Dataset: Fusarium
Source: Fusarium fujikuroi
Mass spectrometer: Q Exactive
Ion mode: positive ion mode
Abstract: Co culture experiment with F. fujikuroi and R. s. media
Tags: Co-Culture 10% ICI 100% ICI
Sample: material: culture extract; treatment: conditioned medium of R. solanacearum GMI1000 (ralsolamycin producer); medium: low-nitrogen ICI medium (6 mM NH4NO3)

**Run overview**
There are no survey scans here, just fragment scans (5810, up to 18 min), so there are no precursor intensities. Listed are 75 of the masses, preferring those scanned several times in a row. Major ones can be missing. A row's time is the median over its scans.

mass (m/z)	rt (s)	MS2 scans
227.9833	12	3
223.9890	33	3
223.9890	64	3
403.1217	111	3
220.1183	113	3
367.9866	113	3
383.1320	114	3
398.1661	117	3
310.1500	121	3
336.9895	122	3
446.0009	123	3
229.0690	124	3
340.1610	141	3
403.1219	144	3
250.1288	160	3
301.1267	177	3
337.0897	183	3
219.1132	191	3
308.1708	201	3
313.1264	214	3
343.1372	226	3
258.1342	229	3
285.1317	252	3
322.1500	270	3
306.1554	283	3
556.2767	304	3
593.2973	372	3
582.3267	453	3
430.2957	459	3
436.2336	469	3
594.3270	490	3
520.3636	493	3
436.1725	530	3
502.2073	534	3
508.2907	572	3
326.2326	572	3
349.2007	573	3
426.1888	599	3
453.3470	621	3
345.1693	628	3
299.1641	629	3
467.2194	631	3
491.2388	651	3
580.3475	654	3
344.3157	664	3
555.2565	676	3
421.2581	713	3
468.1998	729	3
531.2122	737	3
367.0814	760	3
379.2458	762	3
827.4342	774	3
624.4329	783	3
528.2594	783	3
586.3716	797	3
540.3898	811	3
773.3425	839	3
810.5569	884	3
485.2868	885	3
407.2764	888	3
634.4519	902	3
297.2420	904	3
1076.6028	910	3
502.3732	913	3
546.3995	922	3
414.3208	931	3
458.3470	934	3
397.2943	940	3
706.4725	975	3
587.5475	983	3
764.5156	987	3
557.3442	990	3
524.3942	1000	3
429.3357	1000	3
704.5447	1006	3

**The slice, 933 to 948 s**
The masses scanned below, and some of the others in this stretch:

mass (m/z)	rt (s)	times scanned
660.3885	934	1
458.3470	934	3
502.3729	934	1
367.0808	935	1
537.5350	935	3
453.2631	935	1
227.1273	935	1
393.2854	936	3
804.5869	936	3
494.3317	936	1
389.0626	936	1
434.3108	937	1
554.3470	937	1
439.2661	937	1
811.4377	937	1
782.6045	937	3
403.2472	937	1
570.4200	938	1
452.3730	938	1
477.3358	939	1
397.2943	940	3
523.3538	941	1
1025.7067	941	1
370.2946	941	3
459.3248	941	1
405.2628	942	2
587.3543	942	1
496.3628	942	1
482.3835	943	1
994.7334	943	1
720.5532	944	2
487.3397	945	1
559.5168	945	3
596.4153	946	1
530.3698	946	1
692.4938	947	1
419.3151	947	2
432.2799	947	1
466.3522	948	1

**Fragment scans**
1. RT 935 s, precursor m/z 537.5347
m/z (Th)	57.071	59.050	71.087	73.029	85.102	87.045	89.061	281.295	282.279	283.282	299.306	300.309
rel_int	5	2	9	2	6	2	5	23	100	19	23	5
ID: [M+H]+ of C34H68N2O2; a weak lead is N-[2-(hexadecanoylamino)ethyl]hexadecanamide, CCCCCCCCCCCCCCCC(=O)NCCNC(=O)CCCCCCCCCCCCCCC or something close to it. Class: Fatty Acyls.
Peak formulas, by exact mass:
299.306 C18H39N2O+
282.279 C18H36NO+
281.295 C18H37N2+
85.102 C6H13+
71.087 C5H11+
57.071 C4H9+

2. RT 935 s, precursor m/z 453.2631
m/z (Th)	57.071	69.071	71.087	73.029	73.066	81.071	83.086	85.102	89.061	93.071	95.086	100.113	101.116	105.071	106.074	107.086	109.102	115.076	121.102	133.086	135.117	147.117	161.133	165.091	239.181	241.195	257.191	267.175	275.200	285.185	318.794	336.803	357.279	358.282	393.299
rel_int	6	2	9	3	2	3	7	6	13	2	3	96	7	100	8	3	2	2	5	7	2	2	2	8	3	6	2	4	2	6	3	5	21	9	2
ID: By mass alone: 133.086 C6H13O3+, 121.102 C9H13+, 105.071 C8H9+, 100.113 C6H14N+, 89.061 C4H9O2+, 85.102 C6H13+, 83.086 C6H11+, 71.087 C5H11+.

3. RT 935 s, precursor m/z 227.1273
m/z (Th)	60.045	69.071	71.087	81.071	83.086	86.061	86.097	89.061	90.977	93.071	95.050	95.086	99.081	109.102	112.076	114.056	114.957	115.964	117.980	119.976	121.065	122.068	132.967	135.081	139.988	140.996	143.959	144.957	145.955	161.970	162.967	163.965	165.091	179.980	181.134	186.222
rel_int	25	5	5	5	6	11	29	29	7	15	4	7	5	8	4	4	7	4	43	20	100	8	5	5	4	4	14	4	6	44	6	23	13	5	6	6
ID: By mass alone: 109.102 C8H13+, 99.081 C6H11O+, 95.086 C7H11+, 93.071 C7H9+, 89.061 C4H9O2+, 86.097 C5H12N+, 83.086 C6H11+, 71.087 C5H11+, 69.071 C5H9+. Often a marker: 89.061 (polyethylene glycol unit), 86.097 (leucine or isoleucine immonium); isomers are possible.

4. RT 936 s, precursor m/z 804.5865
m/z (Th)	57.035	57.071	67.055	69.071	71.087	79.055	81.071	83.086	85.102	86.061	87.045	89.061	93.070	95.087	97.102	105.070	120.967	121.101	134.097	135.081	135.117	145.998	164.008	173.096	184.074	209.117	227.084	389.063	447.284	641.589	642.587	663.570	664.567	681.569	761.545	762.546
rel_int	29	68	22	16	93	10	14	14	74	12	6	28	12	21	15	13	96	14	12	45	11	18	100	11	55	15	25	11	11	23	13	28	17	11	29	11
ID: Ion formula probably C45H84NNaO7P+. Class: Glycerophospholipids.
Peak formulas, by exact mass:
761.545 C43H79NaO7P+ (loss of C2H5N)
663.570 C43H76NaO3+ (loss of C2H8NO4P)
447.284 C21H45NaO6P+
209.117 C12H17O3+
173.096 C12H13O+
164.008 C2H8NNaO4P+
145.998 C2H6NNaO3P+
135.117 C10H15+
134.097 C9H12N+
121.101 C9H13+
105.070 C8H9+
97.102 C7H13+
95.087 C7H11+
93.070 C7H9+
87.045 C4H7O2+
86.061 C4H8NO+
85.102 C6H13+
83.086 C6H11+
81.071 C6H9+
79.055 C6H7+
71.087 C5H11+
69.071 C5H9+
67.055 C5H7+
57.071 C4H9+
57.035 C3H5O+

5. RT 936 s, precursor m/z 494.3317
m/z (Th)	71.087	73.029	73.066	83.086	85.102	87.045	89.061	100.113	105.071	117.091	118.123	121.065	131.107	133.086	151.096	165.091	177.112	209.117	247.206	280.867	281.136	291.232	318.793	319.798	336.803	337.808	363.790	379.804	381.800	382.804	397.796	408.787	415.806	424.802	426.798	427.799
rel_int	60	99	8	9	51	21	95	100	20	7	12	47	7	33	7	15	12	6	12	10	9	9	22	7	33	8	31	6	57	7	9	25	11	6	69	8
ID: By mass alone: 133.086 C6H13O3+, 118.123 C6H16NO+, 105.071 C8H9+, 100.113 C6H14N+, 89.061 C4H9O2+, 87.045 C4H7O2+, 85.102 C6H13+, 83.086 C6H11+, 73.066 C4H9O+, 73.029 C3H5O2+, 71.087 C5H11+. Often a marker: 133.086 (polyethylene glycol unit), 89.061 (polyethylene glycol unit); isomers are possible. Tentative formulas, best first: C24H48NO9+, score 0.39.

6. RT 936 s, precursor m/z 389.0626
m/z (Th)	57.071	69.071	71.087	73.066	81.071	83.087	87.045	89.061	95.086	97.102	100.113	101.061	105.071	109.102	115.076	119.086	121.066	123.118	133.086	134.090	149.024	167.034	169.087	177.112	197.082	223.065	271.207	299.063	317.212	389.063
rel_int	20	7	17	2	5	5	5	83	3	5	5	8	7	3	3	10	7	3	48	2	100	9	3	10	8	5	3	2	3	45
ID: Ion formula probably C20H14NaO7+. This ion alone may not settle the call.

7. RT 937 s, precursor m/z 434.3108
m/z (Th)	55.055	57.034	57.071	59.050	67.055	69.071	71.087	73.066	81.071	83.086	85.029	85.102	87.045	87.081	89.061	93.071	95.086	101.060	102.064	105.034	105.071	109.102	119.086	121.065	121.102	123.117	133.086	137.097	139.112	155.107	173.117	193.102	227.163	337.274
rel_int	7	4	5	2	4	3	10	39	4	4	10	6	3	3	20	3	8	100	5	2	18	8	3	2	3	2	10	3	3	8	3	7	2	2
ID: Ion formula probably C22H44NO7+.
Peak formulas, by exact mass:
193.102 C15H13+
155.107 C9H15O2+
133.086 C6H13O3+
109.102 C8H13+
105.071 C8H9+
101.060 C5H9O2+
95.086 C7H11+
89.061 C4H9O2+
85.102 C6H13+
85.029 C4H5O2+
73.066 C4H9O+
71.087 C5H11+
57.071 C4H9+
55.055 C4H7+

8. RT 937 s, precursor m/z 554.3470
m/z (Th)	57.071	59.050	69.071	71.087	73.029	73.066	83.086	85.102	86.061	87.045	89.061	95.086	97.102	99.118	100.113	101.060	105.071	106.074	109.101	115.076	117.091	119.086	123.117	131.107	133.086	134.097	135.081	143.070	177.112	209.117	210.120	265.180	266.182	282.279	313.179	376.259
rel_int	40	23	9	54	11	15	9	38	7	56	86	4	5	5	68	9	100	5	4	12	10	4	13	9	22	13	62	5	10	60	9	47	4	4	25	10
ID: Ion formula probably C33H48NO6+.
Peak formulas, by exact mass:
282.279 C18H36NO+
265.180 C16H25O3+
209.117 C12H17O3+
143.070 C7H11O3+
131.107 C7H15O2+
123.117 C9H15+
117.091 C6H13O2+
115.076 C6H11O2+
109.101 C8H13+
105.071 C8H9+
101.060 C5H9O2+
99.118 C7H15+
97.102 C7H13+
95.086 C7H11+
87.045 C4H7O2+
85.102 C6H13+
83.086 C6H11+
73.066 C4H9O+
73.029 C3H5O2+
71.087 C5H11+
69.071 C5H9+
59.050 C3H7O+
57.071 C4H9+

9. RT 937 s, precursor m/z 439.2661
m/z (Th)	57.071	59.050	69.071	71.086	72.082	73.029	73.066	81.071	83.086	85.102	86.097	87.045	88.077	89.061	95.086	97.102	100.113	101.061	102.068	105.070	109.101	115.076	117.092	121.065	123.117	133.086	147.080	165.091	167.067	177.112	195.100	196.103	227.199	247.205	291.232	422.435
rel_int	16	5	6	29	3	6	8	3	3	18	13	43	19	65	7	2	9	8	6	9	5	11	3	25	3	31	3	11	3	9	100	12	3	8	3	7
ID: By mass alone: 133.086 C6H13O3+, 115.076 C6H11O2+, 109.101 C8H13+, 105.070 C8H9+, 101.061 C5H9O2+, 100.113 C6H14N+, 95.086 C7H11+, 89.061 C4H9O2+, 88.077 C4H10NO+, 87.045 C4H7O2+, 86.097 C5H12N+, 85.102 C6H13+, 73.066 C4H9O+, 73.029 C3H5O2+, 71.086 C5H11+, 69.071 C5H9+, 59.050 C3H7O+. Often a marker: 133.086 (polyethylene glycol unit), 89.061 (polyethylene glycol unit); isomers are possible.

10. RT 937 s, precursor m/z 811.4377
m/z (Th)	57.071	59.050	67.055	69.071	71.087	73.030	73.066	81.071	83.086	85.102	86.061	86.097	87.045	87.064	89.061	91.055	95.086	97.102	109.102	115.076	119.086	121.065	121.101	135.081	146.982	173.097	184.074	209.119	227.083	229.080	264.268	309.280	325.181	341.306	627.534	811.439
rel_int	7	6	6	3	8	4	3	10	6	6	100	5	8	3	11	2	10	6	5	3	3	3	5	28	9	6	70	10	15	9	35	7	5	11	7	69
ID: By mass alone: 97.102 C7H13+, 95.086 C7H11+, 89.061 C4H9O2+, 87.045 C4H7O2+, 86.097 C5H12N+, 86.061 C4H8NO+, 85.102 C6H13+, 83.086 C6H11+, 81.071 C6H9+, 71.087 C5H11+, 67.055 C5H7+, 59.050 C3H7O+.

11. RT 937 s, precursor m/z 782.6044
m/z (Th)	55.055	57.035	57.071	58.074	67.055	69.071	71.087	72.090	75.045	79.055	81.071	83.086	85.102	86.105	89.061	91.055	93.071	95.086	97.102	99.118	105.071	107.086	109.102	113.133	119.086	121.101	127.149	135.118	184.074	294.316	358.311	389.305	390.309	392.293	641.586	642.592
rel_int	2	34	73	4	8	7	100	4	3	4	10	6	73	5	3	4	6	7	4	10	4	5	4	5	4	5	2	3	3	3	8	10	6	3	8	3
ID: Ion formula probably C45H85NO7P+. Class: Glycerophospholipids.
Peak formulas, by exact mass:
641.586 C43H77O3+ (loss of C2H8NO4P)
389.305 C25H41O3+
358.311 C24H40NO+
121.101 C9H13+
113.133 C8H17+
107.086 C8H11+
99.118 C7H15+
95.086 C7H11+
93.071 C7H9+
85.102 C6H13+
83.086 C6H11+
81.071 C6H9+
79.055 C6H7+
71.087 C5H11+
69.071 C5H9+
67.055 C5H7+
57.071 C4H9+
57.035 C3H5O+

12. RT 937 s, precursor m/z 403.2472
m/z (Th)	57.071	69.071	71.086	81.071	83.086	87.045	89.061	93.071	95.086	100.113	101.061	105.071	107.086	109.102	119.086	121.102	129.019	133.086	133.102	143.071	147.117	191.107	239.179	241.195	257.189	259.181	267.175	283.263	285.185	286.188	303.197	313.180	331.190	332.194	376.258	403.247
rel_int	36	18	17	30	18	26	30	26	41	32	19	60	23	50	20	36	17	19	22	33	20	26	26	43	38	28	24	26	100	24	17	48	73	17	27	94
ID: Ion formula probably C24H35O5+.
Candidates for C24H34O5 [M+H]+, with the chance of each:
CC(C)COC(=O)OC1CCC2(C)C(=CC(=O)C3C4CCC(=O)C4(C)CCC32)C1: 0.12
CC=C(C)C(=O)OC1C(O)CC2(C)C3CCC(=CC(=O)O)CC3=CCC2C1(C)C: 0.05
other: 0.83
Peak formulas, by exact mass:
403.247 C24H35O5+ precursor
331.190 C20H27O4+ (loss of C4H8O)
313.180 C20H25O3+ (loss of C4H10O2)
303.197 C19H27O3+ (loss of C5H8O2)
285.185 C19H25O2+ (loss of C5H10O3)
267.175 C19H23O+ (loss of C5H12O4)
241.195 C18H25+ (loss of C6H10O5)
239.179 C18H23+ (loss of C6H12O5)
191.107 C12H15O2+
147.117 C11H15+
143.071 C7H11O3+
133.102 C10H13+
129.019 C5H5O4+
121.102 C9H13+
119.086 C9H11+
109.102 C8H13+
107.086 C8H11+
105.071 C8H9+
101.061 C5H9O2+
95.086 C7H11+
93.071 C7H9+
87.045 C4H7O2+
83.086 C6H11+
81.071 C6H9+
71.086 C5H11+
69.071 C5H9+
57.071 C4H9+

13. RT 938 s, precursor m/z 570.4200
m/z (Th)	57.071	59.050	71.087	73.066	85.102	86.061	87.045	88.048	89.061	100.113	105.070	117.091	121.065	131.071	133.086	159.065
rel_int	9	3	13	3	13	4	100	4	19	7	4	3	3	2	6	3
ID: [M+NH4]+ of C28H56O10; a weak lead is CCCCCCCCCCOCCOCCOCCOCCOCCOCCOCCOCCOC(C)=O or something close to it. Class: Carboxylic acids and derivatives.
Peak formulas, by exact mass:
133.086 C6H13O3+
89.061 C4H9O2+
87.045 C4H7O2+
85.102 C6H13+
71.087 C5H11+
57.071 C4H9+

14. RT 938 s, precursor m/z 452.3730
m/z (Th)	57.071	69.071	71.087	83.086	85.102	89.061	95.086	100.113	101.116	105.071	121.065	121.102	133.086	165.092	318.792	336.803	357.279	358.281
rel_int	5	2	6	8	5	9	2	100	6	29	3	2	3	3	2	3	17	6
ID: Ion formula probably C27H50NO4+.
Peak formulas, by exact mass:
357.279 C24H37O2+
105.071 C8H9+
85.102 C6H13+
83.086 C6H11+
71.087 C5H11+
57.071 C4H9+

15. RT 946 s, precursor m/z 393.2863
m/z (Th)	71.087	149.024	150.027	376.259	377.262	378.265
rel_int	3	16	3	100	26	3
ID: Ion formula probably C21H37N4O3+.
Candidates for C21H33N3O3 [M+NH4]+, with the chance of each:
CC(C)(C)C(=O)Nc1cc(NC(=O)C(C)(C)C)cc(NC(=O)C(C)(C)C)c1: 0.25
other: 0.75
Peak formulas, by exact mass:
376.259 C21H34N3O3+ (loss of NH3)
149.024 C8H5O3+

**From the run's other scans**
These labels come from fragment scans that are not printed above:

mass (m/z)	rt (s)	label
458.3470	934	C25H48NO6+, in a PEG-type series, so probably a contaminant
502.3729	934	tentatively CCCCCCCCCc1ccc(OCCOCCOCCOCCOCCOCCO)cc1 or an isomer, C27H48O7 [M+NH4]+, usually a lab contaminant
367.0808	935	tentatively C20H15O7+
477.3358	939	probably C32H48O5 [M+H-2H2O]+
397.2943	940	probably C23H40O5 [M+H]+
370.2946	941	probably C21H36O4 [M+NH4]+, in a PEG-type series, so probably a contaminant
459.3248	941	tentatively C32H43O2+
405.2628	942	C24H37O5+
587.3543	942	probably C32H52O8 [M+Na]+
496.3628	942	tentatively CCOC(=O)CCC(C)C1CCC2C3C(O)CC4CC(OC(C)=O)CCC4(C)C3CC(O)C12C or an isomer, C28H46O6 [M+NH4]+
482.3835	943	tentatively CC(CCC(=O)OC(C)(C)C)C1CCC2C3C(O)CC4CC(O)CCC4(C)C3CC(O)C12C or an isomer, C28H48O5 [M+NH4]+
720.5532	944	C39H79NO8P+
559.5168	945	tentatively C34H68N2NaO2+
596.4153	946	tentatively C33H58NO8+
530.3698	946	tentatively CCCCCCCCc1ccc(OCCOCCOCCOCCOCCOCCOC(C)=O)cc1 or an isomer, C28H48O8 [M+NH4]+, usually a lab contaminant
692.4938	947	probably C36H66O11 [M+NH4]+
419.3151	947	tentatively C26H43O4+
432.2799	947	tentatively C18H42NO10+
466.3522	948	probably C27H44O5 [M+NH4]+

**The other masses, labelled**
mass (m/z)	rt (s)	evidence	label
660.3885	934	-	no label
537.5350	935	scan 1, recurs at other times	tentatively N-[2-(hexadecanoylamino)ethyl]hexadecanamide or an isomer, C34H68N2O2 [M+H]+, usually a lab contaminant (perhaps background, or a peak's tail)
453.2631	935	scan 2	no label
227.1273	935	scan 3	no label
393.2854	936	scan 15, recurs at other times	tentatively C21H37N4O3+ (perhaps background, or a peak's tail)
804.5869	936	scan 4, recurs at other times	tentatively C45H84NNaO7P+ (perhaps background, or a peak's tail)
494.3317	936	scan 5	no label
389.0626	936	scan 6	tentatively C20H14NaO7+
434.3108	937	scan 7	tentatively C22H44NO7+
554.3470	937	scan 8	tentatively C33H48NO6+
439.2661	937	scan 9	no label
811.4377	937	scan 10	no label
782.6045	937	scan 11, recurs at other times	tentatively C45H85NO7P+ (perhaps background, or a peak's tail)
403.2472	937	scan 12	tentatively C24H35O5+
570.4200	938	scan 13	tentatively CCCCCCCCCCOCCOCCOCCOCCOCCOCCOCCOCCOC(C)=O or an isomer, C28H56O10 [M+NH4]+, usually a lab contaminant
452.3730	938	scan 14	tentatively C27H50NO4+
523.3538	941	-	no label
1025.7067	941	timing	probably [2M+H]+ of the molecule that gives 477.3358 (C32H48O5)
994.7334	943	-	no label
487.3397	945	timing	probably [M+Na]+ of the molecule that gives 482.3835 (C28H48O5)

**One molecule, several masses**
- At 939 s, 2 masses probably come from one molecule, C32H48O5: 477.3358 [M+H-2H2O]+ and 1025.7067 [2M+H]+.
- At 943 s, 2 masses probably come from one molecule, tentatively CC(CCC(=O)OC(C)(C)C)C1CCC2C3C(O)CC4CC(O)CCC4(C)C3CC(O)C12C or an isomer (C28H48O5): 482.3835 [M+NH4]+ and 487.3397 [M+Na]+.